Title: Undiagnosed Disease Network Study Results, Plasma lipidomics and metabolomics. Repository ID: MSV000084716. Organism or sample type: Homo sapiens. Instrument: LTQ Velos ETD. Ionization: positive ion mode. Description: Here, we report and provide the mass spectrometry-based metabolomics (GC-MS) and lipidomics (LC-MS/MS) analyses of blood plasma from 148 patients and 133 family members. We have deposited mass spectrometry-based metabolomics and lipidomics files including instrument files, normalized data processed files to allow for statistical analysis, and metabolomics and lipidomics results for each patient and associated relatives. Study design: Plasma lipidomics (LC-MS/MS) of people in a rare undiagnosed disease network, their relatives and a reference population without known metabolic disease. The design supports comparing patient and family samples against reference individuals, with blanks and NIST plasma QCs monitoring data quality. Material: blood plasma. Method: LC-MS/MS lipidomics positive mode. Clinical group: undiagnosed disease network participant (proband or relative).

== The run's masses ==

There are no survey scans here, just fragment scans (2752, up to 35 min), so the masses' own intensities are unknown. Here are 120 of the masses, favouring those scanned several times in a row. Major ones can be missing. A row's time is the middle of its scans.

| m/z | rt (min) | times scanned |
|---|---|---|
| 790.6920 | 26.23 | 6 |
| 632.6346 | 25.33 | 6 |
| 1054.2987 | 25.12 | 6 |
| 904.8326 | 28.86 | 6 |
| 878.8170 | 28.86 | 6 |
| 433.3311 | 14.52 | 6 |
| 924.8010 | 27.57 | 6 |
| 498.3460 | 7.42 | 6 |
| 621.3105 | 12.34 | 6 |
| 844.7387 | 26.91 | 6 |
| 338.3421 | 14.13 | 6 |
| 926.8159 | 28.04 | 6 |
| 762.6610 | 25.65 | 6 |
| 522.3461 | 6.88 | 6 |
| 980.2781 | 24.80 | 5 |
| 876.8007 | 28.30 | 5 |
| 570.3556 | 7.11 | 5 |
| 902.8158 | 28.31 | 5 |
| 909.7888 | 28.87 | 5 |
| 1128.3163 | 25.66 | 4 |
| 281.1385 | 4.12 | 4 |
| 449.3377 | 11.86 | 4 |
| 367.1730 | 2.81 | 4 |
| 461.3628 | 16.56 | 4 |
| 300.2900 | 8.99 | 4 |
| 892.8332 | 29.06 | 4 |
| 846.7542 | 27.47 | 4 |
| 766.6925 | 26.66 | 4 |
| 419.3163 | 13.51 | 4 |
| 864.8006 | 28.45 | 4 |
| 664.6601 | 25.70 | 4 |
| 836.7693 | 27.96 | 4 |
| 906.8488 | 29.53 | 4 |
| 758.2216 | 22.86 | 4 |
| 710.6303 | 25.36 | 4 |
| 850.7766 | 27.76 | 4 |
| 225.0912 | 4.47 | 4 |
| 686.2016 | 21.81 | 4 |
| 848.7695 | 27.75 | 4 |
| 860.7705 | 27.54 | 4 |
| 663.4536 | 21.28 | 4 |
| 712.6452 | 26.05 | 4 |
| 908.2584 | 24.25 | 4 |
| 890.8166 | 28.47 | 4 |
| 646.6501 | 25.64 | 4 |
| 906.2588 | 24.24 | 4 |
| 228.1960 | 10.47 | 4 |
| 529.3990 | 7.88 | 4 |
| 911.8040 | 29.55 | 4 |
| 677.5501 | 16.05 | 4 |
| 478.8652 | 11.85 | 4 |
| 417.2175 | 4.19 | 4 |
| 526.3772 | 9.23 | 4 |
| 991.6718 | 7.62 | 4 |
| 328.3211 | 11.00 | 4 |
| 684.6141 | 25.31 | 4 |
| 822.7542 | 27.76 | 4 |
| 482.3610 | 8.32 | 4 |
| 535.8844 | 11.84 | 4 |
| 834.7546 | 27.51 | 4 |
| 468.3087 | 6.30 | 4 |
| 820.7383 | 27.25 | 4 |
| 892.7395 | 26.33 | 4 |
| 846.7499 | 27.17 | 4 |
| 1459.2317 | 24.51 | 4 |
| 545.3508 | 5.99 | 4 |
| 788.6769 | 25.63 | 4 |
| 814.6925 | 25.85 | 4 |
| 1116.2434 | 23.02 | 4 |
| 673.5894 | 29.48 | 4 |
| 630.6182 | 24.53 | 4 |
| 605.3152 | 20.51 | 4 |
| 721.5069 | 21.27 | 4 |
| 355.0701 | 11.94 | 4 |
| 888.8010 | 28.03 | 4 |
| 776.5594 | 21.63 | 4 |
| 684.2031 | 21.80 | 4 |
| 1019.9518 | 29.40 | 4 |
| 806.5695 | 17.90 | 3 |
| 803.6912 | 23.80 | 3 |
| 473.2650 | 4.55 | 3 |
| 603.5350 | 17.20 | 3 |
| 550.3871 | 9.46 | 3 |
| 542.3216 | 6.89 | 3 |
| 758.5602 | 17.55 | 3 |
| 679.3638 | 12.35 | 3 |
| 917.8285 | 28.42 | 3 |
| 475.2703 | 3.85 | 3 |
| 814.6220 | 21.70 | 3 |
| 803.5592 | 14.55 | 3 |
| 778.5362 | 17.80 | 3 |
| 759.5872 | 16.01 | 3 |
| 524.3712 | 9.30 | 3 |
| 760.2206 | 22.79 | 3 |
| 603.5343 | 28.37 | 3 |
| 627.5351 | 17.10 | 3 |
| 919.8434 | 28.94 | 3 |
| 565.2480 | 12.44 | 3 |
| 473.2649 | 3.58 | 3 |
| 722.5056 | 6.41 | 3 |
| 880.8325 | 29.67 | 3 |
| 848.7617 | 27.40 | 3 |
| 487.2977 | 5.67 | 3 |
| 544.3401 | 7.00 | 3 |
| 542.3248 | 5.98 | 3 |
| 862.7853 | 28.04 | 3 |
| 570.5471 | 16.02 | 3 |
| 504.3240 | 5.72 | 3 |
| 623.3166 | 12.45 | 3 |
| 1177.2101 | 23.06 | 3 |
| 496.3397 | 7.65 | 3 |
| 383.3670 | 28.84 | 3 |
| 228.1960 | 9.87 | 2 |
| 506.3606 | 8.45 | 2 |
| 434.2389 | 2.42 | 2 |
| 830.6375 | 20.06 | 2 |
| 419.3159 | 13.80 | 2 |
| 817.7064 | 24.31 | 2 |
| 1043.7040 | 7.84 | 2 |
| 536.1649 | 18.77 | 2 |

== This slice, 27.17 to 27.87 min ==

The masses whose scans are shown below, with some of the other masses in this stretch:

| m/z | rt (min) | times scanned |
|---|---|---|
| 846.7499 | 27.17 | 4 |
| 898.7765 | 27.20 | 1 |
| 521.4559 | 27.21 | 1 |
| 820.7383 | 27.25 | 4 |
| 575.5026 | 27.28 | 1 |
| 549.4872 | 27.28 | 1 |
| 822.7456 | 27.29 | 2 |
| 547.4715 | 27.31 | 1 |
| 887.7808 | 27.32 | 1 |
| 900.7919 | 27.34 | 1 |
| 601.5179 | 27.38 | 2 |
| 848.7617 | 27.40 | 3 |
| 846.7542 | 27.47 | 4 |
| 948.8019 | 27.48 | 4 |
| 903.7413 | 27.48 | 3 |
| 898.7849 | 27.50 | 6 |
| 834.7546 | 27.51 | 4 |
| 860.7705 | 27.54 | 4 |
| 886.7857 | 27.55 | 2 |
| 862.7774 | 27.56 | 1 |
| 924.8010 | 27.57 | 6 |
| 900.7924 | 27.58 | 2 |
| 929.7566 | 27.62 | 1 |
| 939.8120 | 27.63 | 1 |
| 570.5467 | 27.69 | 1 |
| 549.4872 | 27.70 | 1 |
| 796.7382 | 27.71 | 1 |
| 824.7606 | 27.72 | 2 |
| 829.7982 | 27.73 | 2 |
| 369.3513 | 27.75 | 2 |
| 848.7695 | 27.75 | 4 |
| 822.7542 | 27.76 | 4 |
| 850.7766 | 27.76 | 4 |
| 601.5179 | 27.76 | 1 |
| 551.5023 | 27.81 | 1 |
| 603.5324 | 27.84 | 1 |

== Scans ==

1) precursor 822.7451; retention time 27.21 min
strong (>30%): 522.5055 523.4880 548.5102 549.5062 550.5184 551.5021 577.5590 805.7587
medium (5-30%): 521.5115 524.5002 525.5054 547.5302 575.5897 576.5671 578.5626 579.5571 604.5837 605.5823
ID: Best ion formula, uncertain: C51H98NO6+. The selected precursor is its M+2 isotope peak.

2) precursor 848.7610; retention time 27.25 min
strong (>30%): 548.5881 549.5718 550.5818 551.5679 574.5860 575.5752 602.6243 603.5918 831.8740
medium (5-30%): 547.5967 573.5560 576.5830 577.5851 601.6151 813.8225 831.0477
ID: Composition C53H100NO6+; not identified further. The selected precursor is its M+2 isotope peak.

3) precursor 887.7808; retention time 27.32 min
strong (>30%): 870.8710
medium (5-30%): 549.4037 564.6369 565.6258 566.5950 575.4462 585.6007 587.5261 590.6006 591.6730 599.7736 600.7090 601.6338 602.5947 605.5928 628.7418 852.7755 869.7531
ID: Best ion formula, uncertain: C55H103N2O6+. Another ion of the same compound would help confirm this.

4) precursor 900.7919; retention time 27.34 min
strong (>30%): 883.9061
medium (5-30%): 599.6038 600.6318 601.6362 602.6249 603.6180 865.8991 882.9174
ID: Composition C57H104NO6+; not identified further. The selected precursor is its M+2 isotope peak.

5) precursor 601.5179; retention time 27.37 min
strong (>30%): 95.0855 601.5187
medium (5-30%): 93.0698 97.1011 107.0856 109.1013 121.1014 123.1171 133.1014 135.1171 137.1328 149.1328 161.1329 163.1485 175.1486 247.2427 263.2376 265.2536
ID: Ion C39H69O4+, likely [M+H-H2O]+ of C39H70O5; structure open.
Annotated peaks:
- m/z 601.5187 C39H69O4+ precursor
- m/z 265.2536 C18H33O+
- m/z 263.2376 C18H31O+
- m/z 247.2427 C18H31+
- m/z 175.1486 C13H19+
- m/z 163.1485 C12H19+
- m/z 161.1329 C12H17+
- m/z 149.1328 C11H17+
- m/z 137.1328 C10H17+
- m/z 135.1171 C10H15+
- m/z 133.1014 C10H13+
- m/z 123.1171 C9H15+
- m/z 121.1014 C9H13+
- m/z 109.1013 C8H13+
- m/z 107.0856 C8H11+
- m/z 97.1011 C7H13+
- m/z 95.0855 C7H11+
- m/z 93.0698 C7H9+

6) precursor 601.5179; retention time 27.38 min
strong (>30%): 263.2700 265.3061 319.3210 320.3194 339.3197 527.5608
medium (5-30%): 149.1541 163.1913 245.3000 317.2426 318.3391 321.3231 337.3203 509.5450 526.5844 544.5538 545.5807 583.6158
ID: Best ion formula, uncertain: C39H69O4+. A better scan would help confirm this.

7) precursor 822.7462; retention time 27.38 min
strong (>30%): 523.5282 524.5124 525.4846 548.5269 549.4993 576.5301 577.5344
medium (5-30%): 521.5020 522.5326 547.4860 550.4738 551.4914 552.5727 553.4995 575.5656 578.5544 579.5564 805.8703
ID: Best ion formula, uncertain: C51H98NO6+. The selected precursor is its M+2 isotope peak.

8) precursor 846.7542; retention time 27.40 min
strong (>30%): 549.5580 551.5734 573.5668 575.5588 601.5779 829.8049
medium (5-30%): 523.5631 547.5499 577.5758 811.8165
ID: Composition C53H100NO6+; not identified further. A better scan would help confirm this.

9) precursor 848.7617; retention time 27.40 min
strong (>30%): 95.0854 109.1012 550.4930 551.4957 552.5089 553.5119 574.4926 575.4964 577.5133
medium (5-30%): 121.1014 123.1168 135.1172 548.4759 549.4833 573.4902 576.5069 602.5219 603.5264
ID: Composition C53H100NO6+; not identified further. The selected precursor is its M+2 isotope peak.

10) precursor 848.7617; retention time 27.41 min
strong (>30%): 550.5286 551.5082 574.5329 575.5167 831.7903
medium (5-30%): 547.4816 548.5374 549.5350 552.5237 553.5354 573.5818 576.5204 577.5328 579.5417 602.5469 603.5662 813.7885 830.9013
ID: Best ion formula, uncertain: C53H100NO6+. The selected precursor is its M+2 isotope peak.

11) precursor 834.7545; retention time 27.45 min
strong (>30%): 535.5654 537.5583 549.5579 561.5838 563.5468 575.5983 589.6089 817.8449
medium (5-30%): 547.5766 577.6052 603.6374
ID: Best ion formula, uncertain: C52H100NO6+.

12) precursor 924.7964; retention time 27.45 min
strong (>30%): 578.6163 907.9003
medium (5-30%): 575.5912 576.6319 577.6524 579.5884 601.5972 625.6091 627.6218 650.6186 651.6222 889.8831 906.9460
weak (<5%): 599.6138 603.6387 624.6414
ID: Composition C59H106NO6+; not identified further. A better scan would help confirm this.

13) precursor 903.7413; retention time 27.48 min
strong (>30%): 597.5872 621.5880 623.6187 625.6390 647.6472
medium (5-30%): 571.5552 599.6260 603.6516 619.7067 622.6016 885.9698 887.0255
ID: Best ion formula, uncertain: C57H100NaO6+. A better scan would help confirm this.

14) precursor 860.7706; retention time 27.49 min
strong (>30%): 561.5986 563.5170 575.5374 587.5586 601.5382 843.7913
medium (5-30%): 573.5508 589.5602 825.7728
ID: Composition C54H102NO6+; not identified further. A better scan would help confirm this.

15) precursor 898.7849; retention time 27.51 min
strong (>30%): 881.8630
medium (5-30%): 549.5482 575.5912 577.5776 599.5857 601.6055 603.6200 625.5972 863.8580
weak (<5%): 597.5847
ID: Best ion formula, uncertain: C57H104NO6+. Some main peaks are unassigned, so the spectrum may be mixed.

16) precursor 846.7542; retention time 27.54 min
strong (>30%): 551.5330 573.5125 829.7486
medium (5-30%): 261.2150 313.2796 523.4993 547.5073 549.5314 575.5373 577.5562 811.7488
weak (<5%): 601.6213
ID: Composition C53H100NO6+; not identified further. A better scan would help confirm this.

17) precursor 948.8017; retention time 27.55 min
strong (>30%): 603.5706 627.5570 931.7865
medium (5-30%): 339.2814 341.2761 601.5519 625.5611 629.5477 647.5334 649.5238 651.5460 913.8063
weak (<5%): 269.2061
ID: Best ion formula, uncertain: C61H106NO6+. Class: Glycerolipids.
Annotated peaks:
- m/z 627.5570 C38H75O6+
- m/z 625.5611 C45H71N+•
- m/z 603.5706 C40H75O3+

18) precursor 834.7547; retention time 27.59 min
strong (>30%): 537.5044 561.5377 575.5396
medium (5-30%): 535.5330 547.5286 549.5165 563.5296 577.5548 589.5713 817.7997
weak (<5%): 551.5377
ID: Best ion formula, uncertain: C52H100NO6+.

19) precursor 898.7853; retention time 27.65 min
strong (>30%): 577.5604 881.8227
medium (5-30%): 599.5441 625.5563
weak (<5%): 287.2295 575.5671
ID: Best ion formula, uncertain: C57H104NO6+.
Annotated peaks:
- m/z 625.5563 C42H73O3+
- m/z 577.5604 C41H71N+•

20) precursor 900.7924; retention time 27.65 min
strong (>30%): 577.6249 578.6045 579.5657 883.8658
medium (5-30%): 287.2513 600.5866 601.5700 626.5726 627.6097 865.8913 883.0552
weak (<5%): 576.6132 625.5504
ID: Best ion formula, uncertain: C57H104NO6+. The selected precursor is its M+2 isotope peak.

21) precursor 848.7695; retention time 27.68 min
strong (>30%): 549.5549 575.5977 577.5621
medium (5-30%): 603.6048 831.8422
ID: Composition C53H102NO6+; not identified further. A better scan would help confirm this. Some main peaks are unassigned, so the spectrum may be mixed.

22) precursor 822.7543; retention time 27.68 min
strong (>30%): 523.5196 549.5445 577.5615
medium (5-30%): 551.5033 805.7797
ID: Composition C51H100NO6+; not identified further. A better scan would help confirm this.

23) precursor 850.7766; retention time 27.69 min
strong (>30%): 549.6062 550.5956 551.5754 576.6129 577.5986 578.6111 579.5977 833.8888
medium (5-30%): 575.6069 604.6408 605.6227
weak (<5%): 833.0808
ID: Best ion formula, uncertain: C53H102NO6+. The selected precursor is its M+2 isotope peak.

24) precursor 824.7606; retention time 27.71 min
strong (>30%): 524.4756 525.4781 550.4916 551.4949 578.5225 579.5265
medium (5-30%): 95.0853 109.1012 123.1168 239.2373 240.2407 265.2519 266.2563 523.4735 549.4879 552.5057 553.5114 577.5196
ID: Best ion formula, uncertain: C51H100NO6+. The selected precursor is its M+2 isotope peak.

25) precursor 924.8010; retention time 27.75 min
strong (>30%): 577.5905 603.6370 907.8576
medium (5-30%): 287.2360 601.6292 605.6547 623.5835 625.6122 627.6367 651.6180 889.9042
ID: Composition C59H106NO6+; not identified further. A better scan would help confirm this.

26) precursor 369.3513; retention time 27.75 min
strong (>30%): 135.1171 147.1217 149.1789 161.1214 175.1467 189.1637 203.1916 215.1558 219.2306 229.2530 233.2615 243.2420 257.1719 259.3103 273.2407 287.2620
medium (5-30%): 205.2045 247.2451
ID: Best ion formula, uncertain: C27H45+. A better scan would help confirm this. Some main peaks are unassigned, so the spectrum may be mixed.

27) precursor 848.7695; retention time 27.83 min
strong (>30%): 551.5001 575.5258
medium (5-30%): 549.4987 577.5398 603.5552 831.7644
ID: Composition C53H102NO6+; not identified further. A better scan would help confirm this.

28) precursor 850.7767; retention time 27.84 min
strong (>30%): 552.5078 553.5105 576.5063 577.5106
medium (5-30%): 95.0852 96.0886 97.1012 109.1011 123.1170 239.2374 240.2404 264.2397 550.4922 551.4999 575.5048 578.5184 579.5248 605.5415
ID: Composition C53H102NO6+; not identified further. The selected precursor is its M+2 isotope peak.

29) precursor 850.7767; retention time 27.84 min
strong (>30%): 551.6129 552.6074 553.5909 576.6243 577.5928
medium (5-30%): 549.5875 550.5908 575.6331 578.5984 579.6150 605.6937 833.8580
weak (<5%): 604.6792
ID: Best ion formula, uncertain: C53H102NO6+. The selected precursor is its M+2 isotope peak.

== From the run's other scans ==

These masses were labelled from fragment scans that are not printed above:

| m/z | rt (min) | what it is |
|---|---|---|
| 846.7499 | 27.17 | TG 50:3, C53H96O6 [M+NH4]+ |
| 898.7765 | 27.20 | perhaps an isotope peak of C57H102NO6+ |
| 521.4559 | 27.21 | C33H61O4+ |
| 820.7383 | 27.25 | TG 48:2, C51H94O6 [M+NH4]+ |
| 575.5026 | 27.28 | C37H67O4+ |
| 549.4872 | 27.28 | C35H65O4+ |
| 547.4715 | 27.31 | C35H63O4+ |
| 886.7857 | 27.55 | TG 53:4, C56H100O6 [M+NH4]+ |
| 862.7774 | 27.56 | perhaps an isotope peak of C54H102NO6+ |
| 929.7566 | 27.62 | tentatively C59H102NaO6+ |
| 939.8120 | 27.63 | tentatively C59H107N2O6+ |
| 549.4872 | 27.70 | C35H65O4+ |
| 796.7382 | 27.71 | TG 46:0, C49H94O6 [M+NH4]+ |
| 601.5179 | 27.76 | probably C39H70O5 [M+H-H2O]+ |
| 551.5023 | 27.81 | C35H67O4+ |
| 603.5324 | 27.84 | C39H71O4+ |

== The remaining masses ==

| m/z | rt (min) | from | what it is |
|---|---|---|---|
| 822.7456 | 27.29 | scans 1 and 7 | perhaps an isotope peak of C51H98NO6+ |
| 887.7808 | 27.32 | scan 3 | tentatively C55H103N2O6+ |
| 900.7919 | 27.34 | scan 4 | perhaps an isotope peak of C57H104NO6+ |
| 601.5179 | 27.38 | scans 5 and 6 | probably C39H70O5 [M+H-H2O]+ |
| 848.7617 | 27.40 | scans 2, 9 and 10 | perhaps an isotope peak of C53H100NO6+ |
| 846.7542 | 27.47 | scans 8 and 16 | probably C53H100NO6+ |
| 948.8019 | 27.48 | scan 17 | tentatively C61H106NO6+ |
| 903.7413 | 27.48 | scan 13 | tentatively C57H100NaO6+ |
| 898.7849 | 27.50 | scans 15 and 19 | tentatively C57H104NO6+ (the spectrum may be mixed) |
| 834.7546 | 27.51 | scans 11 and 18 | tentatively C52H100NO6+ |
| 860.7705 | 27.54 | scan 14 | probably C54H102NO6+ |
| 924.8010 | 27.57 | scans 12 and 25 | probably C59H106NO6+ |
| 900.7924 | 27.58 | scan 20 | perhaps an isotope peak of C57H104NO6+ |
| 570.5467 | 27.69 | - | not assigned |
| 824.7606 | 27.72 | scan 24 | perhaps an isotope peak of C51H100NO6+ |
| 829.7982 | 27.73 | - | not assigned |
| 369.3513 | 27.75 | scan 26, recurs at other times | tentatively C27H45+ (the spectrum may be mixed) (perhaps background, or a peak's tail) |
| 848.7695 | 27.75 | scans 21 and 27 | probably C53H102NO6+ (the spectrum may be mixed) |
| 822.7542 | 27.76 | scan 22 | probably C51H100NO6+ |
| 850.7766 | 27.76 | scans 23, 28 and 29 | perhaps an isotope peak of C53H102NO6+ |